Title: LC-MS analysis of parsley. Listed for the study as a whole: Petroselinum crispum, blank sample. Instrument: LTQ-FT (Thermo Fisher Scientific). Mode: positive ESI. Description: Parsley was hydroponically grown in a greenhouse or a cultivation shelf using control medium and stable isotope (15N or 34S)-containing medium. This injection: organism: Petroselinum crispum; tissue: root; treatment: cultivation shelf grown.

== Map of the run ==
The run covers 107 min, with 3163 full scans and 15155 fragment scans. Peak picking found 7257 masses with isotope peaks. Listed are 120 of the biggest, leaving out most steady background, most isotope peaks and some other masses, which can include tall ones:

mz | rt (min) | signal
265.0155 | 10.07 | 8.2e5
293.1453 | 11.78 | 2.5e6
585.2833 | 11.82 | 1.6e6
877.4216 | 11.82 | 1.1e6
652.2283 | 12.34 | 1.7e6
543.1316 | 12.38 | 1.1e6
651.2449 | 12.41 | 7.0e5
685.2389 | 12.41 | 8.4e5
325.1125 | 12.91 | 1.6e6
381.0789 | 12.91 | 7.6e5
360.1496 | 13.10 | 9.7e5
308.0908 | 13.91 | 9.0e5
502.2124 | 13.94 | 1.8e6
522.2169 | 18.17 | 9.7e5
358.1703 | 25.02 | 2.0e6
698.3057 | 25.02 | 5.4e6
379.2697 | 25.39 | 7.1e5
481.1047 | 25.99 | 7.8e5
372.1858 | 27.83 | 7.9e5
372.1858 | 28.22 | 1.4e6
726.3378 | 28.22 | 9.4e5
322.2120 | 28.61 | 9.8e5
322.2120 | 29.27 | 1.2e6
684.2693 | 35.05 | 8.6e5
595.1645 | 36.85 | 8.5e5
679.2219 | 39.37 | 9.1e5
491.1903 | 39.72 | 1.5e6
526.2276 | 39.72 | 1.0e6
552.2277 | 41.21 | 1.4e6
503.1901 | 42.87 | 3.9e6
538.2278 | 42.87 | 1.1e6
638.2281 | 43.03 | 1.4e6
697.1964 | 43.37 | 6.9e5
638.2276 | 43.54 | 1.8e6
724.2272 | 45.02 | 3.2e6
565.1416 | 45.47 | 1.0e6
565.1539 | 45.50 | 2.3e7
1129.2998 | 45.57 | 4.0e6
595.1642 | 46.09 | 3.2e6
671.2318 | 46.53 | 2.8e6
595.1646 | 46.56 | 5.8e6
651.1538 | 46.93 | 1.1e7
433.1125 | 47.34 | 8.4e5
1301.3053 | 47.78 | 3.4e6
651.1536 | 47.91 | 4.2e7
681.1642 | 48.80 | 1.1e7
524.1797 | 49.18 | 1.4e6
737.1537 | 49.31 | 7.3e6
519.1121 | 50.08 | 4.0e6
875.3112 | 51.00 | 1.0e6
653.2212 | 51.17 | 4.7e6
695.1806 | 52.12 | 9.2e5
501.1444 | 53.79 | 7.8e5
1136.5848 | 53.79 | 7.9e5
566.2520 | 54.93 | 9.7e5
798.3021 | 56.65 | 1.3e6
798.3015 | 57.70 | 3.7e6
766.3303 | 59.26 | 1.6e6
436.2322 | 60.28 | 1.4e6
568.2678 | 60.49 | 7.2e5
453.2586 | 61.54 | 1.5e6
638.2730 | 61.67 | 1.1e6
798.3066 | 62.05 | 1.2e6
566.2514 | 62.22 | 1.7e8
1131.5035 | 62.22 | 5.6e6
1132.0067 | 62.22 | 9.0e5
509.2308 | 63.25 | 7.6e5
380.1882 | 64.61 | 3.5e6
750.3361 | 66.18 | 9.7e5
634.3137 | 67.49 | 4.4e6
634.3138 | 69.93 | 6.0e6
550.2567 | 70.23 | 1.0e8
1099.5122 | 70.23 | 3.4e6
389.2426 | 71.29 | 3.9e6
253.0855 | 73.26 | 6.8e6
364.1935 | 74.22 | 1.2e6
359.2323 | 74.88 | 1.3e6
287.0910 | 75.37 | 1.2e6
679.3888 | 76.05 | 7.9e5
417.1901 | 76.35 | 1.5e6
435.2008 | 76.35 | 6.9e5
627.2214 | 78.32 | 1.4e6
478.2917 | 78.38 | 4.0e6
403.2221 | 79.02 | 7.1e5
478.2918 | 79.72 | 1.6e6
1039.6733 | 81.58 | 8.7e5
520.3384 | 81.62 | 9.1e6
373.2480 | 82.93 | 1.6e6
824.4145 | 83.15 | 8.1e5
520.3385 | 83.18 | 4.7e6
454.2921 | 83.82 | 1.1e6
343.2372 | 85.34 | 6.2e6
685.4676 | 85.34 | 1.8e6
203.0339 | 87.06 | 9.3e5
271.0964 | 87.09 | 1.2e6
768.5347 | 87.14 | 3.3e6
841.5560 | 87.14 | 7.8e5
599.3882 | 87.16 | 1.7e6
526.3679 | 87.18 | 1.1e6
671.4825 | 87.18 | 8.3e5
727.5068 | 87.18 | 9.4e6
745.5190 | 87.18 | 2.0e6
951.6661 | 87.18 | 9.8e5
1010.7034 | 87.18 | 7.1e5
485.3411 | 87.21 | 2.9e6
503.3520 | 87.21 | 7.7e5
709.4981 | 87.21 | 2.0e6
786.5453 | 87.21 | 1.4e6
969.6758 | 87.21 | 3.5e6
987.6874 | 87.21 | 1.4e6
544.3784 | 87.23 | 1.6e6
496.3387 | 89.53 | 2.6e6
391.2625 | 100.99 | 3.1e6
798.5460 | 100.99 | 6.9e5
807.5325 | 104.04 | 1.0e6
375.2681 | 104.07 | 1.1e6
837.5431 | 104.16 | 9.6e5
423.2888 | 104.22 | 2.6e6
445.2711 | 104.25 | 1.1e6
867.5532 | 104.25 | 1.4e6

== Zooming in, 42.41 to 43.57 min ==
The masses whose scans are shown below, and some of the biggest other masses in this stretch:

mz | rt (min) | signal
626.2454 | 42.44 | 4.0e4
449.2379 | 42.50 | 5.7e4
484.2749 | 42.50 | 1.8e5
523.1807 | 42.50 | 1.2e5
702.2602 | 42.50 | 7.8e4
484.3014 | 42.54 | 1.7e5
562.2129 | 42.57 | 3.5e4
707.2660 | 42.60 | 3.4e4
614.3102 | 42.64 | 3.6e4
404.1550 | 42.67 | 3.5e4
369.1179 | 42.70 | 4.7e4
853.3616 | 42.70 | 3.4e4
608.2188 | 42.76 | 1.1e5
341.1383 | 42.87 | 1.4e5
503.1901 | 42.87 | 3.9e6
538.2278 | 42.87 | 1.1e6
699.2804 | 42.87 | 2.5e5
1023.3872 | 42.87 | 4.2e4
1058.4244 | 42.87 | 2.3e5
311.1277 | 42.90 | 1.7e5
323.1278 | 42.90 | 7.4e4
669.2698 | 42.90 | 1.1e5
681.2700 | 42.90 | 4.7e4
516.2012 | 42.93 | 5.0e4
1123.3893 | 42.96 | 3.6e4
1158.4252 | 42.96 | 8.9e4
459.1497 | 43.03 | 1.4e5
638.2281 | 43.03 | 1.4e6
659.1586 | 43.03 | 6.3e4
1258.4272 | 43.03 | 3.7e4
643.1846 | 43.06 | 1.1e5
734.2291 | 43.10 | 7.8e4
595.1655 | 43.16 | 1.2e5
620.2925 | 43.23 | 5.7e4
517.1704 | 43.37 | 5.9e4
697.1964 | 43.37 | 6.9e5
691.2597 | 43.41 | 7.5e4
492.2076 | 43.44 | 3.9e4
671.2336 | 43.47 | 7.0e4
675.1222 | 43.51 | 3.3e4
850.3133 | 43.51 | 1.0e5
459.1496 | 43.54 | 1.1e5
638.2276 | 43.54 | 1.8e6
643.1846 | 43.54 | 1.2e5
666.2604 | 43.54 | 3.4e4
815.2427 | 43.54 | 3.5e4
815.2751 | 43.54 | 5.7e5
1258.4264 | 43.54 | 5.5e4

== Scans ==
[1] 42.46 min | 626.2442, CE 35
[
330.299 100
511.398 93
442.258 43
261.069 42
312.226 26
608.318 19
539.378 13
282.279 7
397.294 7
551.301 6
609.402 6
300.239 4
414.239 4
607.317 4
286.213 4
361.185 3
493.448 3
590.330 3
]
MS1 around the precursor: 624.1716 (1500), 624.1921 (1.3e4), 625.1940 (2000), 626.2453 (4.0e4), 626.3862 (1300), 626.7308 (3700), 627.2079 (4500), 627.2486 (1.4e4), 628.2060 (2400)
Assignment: Ion formula probably C29H40NO14+.

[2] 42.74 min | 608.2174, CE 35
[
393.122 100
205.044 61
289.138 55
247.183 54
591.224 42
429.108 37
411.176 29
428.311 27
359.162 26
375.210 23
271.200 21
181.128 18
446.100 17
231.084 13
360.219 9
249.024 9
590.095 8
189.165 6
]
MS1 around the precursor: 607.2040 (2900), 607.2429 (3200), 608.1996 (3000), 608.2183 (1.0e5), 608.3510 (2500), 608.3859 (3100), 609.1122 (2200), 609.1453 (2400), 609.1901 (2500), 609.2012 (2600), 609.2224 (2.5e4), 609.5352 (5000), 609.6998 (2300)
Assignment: Formula candidates: C33H33F3N3O3S+, score 0.28. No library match.

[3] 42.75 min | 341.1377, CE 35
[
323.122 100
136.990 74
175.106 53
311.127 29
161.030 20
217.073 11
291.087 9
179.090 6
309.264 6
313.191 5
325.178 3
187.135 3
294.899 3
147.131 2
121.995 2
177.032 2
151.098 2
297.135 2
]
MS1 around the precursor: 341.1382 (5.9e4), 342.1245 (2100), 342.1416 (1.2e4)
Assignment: Ion formula probably C20H21O5+. Some main peaks are unassigned, so the spectrum may be mixed.

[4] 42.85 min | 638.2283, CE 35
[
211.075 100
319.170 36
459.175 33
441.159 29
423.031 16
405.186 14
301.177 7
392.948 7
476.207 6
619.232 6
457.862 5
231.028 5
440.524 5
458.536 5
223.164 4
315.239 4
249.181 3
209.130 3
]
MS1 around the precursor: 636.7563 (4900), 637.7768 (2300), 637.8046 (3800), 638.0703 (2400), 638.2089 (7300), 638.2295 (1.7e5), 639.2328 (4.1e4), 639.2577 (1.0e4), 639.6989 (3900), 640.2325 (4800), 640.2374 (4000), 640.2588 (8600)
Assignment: Formula candidates: C34H35F3N3O4S+, score 0.39. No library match.

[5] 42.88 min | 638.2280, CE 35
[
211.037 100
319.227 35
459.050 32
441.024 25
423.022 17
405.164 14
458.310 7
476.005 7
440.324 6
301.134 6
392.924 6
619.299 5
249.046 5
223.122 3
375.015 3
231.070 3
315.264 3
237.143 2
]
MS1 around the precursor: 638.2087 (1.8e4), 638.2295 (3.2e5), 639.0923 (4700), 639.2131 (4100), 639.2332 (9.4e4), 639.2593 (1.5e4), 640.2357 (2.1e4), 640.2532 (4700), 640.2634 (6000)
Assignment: Formula: undetermined. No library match.

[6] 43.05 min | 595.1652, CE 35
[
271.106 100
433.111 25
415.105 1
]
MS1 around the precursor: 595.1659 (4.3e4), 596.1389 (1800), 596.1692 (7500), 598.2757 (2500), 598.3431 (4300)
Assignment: Ion formula C27H31O15+; adduct and structure open. A better scan would help confirm this. Some main peaks are unassigned, so the spectrum may be mixed.

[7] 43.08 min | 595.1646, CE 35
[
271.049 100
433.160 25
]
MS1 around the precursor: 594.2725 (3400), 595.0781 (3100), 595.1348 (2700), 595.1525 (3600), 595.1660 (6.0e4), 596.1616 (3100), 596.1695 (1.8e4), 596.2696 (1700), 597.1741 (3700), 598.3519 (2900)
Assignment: Ion formula C27H31O15+; adduct and structure open. A better scan would help confirm this. Some main peaks are unassigned, so the spectrum may be mixed.

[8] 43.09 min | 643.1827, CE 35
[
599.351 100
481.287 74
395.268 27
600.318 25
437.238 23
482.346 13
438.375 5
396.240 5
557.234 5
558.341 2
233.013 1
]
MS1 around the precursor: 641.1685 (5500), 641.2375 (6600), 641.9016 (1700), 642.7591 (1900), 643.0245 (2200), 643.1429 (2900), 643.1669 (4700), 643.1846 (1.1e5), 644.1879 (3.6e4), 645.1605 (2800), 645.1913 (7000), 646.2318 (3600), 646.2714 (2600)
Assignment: Ion formula probably C26H36NaO17+. This ion alone may not settle the call. Some main peaks are unassigned, so the spectrum may be mixed.

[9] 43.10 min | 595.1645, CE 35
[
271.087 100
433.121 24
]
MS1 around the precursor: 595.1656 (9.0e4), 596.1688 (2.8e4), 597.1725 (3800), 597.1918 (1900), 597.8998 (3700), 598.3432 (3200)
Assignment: Ion formula C27H31O15+; adduct and structure open. Some main peaks are unassigned, so the spectrum may be mixed.

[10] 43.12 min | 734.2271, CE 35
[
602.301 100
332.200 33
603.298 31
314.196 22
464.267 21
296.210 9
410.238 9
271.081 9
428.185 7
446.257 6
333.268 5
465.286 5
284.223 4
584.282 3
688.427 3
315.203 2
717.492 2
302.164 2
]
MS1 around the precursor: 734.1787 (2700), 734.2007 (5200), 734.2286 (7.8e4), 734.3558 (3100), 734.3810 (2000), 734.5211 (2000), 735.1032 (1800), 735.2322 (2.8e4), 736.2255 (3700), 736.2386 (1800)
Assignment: Level 4: C33H39BrF3N7O4 | [M+H]+.
Annotated peaks: m/z 284.223 C16H30NO3+ | m/z 296.210 C11H27FN5O3+ | m/z 314.196 C9H25FN7O4+ | m/z 602.301 C33H39FN6O4+•

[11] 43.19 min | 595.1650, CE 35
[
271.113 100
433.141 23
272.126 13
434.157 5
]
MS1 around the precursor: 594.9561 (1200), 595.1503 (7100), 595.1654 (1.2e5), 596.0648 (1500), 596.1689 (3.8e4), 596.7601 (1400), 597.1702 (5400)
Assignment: Ion formula C27H31O15+; adduct and structure open. A better scan would help confirm this.

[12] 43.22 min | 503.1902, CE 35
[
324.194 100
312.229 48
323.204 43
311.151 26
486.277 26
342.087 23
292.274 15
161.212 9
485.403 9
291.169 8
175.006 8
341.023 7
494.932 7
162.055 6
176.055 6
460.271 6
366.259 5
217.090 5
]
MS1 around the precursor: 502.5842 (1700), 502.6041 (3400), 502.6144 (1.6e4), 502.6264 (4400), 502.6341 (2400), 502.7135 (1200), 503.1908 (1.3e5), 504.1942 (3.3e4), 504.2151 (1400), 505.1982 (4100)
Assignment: Formula: undetermined. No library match.

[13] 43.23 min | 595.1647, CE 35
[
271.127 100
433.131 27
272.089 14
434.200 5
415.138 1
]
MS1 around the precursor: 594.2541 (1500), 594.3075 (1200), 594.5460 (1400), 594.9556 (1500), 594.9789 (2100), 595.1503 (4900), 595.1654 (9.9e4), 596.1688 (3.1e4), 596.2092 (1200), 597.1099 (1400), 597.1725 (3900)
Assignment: Ion formula probably C27H31O15+. A better scan would help confirm this. Some main peaks are unassigned, so the spectrum may be mixed.

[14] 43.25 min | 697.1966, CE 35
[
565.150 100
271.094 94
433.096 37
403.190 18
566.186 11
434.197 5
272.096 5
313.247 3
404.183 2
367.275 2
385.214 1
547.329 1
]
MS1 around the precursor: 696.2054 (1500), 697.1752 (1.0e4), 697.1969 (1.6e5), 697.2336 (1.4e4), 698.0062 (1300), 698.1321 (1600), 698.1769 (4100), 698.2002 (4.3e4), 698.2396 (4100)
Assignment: Formula candidates: C25H38N4O17P+, score 0.15. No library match.

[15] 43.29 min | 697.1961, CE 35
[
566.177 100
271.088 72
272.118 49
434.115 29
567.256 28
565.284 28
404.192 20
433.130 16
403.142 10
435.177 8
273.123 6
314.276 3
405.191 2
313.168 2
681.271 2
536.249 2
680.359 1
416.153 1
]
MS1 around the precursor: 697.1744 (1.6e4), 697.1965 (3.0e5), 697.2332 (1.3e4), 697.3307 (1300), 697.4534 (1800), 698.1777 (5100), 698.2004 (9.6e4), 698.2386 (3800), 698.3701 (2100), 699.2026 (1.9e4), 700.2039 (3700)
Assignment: Formula candidates: C37H39FKN2O4S2+, score 0.14. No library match.

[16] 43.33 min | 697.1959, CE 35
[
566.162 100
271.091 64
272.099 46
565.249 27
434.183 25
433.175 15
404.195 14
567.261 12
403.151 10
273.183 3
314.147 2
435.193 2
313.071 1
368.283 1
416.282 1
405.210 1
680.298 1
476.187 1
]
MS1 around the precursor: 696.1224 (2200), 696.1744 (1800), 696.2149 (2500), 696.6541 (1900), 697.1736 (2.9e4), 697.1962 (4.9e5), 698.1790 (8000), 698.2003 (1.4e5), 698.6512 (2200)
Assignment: Formula: undetermined. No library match.

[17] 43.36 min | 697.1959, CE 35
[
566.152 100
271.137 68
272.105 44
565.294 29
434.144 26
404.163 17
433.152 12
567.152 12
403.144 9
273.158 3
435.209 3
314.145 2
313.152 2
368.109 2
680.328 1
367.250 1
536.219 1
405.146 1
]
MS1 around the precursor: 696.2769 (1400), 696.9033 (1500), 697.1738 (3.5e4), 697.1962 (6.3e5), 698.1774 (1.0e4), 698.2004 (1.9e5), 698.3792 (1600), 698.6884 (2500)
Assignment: Formula candidates: C25H38N4O17P+, score 0.19. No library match.

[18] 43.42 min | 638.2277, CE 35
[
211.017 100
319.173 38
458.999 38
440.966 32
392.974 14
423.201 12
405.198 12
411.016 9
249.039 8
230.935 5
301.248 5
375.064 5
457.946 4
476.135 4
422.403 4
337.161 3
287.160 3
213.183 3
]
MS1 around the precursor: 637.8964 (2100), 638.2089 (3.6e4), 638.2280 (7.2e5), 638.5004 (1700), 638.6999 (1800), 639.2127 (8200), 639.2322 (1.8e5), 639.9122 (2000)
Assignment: Ion formula probably C26H40NO17+. A better scan would help confirm this.

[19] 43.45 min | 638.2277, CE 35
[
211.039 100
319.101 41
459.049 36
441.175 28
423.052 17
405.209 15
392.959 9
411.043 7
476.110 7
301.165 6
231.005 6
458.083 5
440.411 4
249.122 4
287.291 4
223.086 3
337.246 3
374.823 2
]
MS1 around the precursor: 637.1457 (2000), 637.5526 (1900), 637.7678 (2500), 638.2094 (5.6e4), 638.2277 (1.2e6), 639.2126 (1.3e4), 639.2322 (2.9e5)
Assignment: Ion formula probably C26H40NO17+. A better scan would help confirm this. Confidence 0.78.
Annotated peaks: m/z 211.039 C13H7O3+ | m/z 301.165 C15H25O6+ | m/z 441.175 C21H29O10+ | m/z 459.049 C13H17NO17+•

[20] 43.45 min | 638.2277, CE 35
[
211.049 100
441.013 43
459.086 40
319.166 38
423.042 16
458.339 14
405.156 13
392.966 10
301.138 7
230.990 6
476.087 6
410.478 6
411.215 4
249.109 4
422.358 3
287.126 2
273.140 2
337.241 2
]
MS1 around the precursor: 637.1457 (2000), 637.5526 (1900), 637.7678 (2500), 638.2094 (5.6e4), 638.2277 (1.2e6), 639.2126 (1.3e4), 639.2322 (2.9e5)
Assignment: Ion formula probably C26H40NO17+. A better scan would help confirm this.

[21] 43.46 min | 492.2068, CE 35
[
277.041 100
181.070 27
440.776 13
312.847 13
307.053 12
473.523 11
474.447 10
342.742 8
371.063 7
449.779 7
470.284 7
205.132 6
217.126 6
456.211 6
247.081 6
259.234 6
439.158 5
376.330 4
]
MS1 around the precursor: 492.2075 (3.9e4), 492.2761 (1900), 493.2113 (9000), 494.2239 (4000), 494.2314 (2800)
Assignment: Formula candidates: C21H34NO12+, score 0.34. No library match.

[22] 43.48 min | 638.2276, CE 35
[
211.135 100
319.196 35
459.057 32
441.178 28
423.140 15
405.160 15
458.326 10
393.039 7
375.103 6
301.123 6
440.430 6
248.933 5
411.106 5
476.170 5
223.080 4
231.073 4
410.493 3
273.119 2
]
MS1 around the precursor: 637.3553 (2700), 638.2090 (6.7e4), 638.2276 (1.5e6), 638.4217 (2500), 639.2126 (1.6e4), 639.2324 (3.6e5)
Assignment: Ion formula probably C26H40NO17+. A better scan would help confirm this. Confidence 0.78.
Annotated peaks: m/z 211.135 C15H17N+• | m/z 301.123 C21H17O2+ | m/z 405.160 C14H29O13+ | m/z 441.178 C24H27NO7+•

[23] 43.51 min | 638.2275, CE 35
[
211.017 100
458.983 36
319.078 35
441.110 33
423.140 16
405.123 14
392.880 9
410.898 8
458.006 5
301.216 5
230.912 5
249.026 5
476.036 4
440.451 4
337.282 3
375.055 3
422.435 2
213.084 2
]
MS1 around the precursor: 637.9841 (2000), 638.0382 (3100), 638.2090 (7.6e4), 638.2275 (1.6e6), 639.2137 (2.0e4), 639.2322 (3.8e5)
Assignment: Ion formula probably C26H40NO17+. A better scan would help confirm this.

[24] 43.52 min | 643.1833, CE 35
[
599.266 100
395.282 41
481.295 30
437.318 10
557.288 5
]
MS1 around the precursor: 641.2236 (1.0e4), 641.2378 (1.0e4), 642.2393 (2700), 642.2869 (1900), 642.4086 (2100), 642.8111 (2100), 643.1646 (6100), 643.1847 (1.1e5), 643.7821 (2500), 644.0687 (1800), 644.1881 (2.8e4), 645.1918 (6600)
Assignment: Elutes with scan 18, and the two masses fit one molecule, C26H36O17, as [M+NH4]+ there and [M+Na]+ here. That would make the ion C26H36NaO17+.

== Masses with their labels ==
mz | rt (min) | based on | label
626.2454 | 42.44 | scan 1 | tentatively C29H40NO14+
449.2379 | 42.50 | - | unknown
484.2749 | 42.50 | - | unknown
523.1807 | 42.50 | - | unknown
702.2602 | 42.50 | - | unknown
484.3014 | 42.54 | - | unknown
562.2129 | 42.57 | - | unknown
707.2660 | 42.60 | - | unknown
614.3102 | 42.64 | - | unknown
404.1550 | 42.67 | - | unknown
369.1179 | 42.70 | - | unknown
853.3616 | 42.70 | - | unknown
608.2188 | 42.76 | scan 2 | unknown
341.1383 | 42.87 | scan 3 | tentatively C20H21O5+ (the spectrum may be mixed)
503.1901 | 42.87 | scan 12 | unknown
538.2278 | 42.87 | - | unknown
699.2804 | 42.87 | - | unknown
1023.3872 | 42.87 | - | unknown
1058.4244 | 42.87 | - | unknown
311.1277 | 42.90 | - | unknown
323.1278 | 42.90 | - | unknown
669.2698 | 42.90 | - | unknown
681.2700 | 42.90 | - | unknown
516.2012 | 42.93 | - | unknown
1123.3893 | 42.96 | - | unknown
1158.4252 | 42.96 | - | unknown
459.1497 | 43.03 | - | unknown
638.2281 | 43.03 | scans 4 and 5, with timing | probably [M+NH4]+ of the molecule that gives 643.1846 (tentatively C26H36O17)
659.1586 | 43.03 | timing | probably [M+K]+ of the molecule that gives 643.1846 (tentatively C26H36O17)
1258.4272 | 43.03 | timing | probably [2M+NH4]+ of the molecule that gives 643.1846 (tentatively C26H36O17)
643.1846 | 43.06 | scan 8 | tentatively C26H36NaO17+ (the spectrum may be mixed), which with 638.2281, 659.1586 and 1258.4272 fits [M+Na]+ of C26H36O17
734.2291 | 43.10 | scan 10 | probably C33H39BrF3N7O4 [M+H]+
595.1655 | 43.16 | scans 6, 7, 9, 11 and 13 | probably C27H31O15+ (the spectrum may be mixed)
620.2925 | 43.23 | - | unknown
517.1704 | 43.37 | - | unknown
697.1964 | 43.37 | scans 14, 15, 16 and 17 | unknown
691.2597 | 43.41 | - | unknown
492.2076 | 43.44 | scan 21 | unknown
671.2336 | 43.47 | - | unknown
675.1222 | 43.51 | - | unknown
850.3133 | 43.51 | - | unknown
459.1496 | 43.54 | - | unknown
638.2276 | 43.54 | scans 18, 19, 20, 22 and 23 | tentatively C26H40NO17+, which with 643.1846 and 1258.4264 fits [M+NH4]+ of C26H36O17
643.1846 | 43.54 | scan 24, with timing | probably [M+Na]+ of the molecule that gives 638.2276 (tentatively C26H36O17)
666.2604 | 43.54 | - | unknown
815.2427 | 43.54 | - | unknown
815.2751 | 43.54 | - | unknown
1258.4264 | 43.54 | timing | probably [2M+NH4]+ of the molecule that gives 638.2276 (tentatively C26H36O17)

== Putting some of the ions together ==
- At 43.06 min, 4 masses probably come from one molecule, C26H36O17: 643.1846 [M+Na]+, 638.2281 [M+NH4]+, 659.1586 [M+K]+ and 1258.4272 [2M+NH4]+.
- At 43.54 min, 3 masses probably come from one molecule, C26H36O17: 638.2276 [M+NH4]+, 643.1846 [M+Na]+ and 1258.4264 [2M+NH4]+.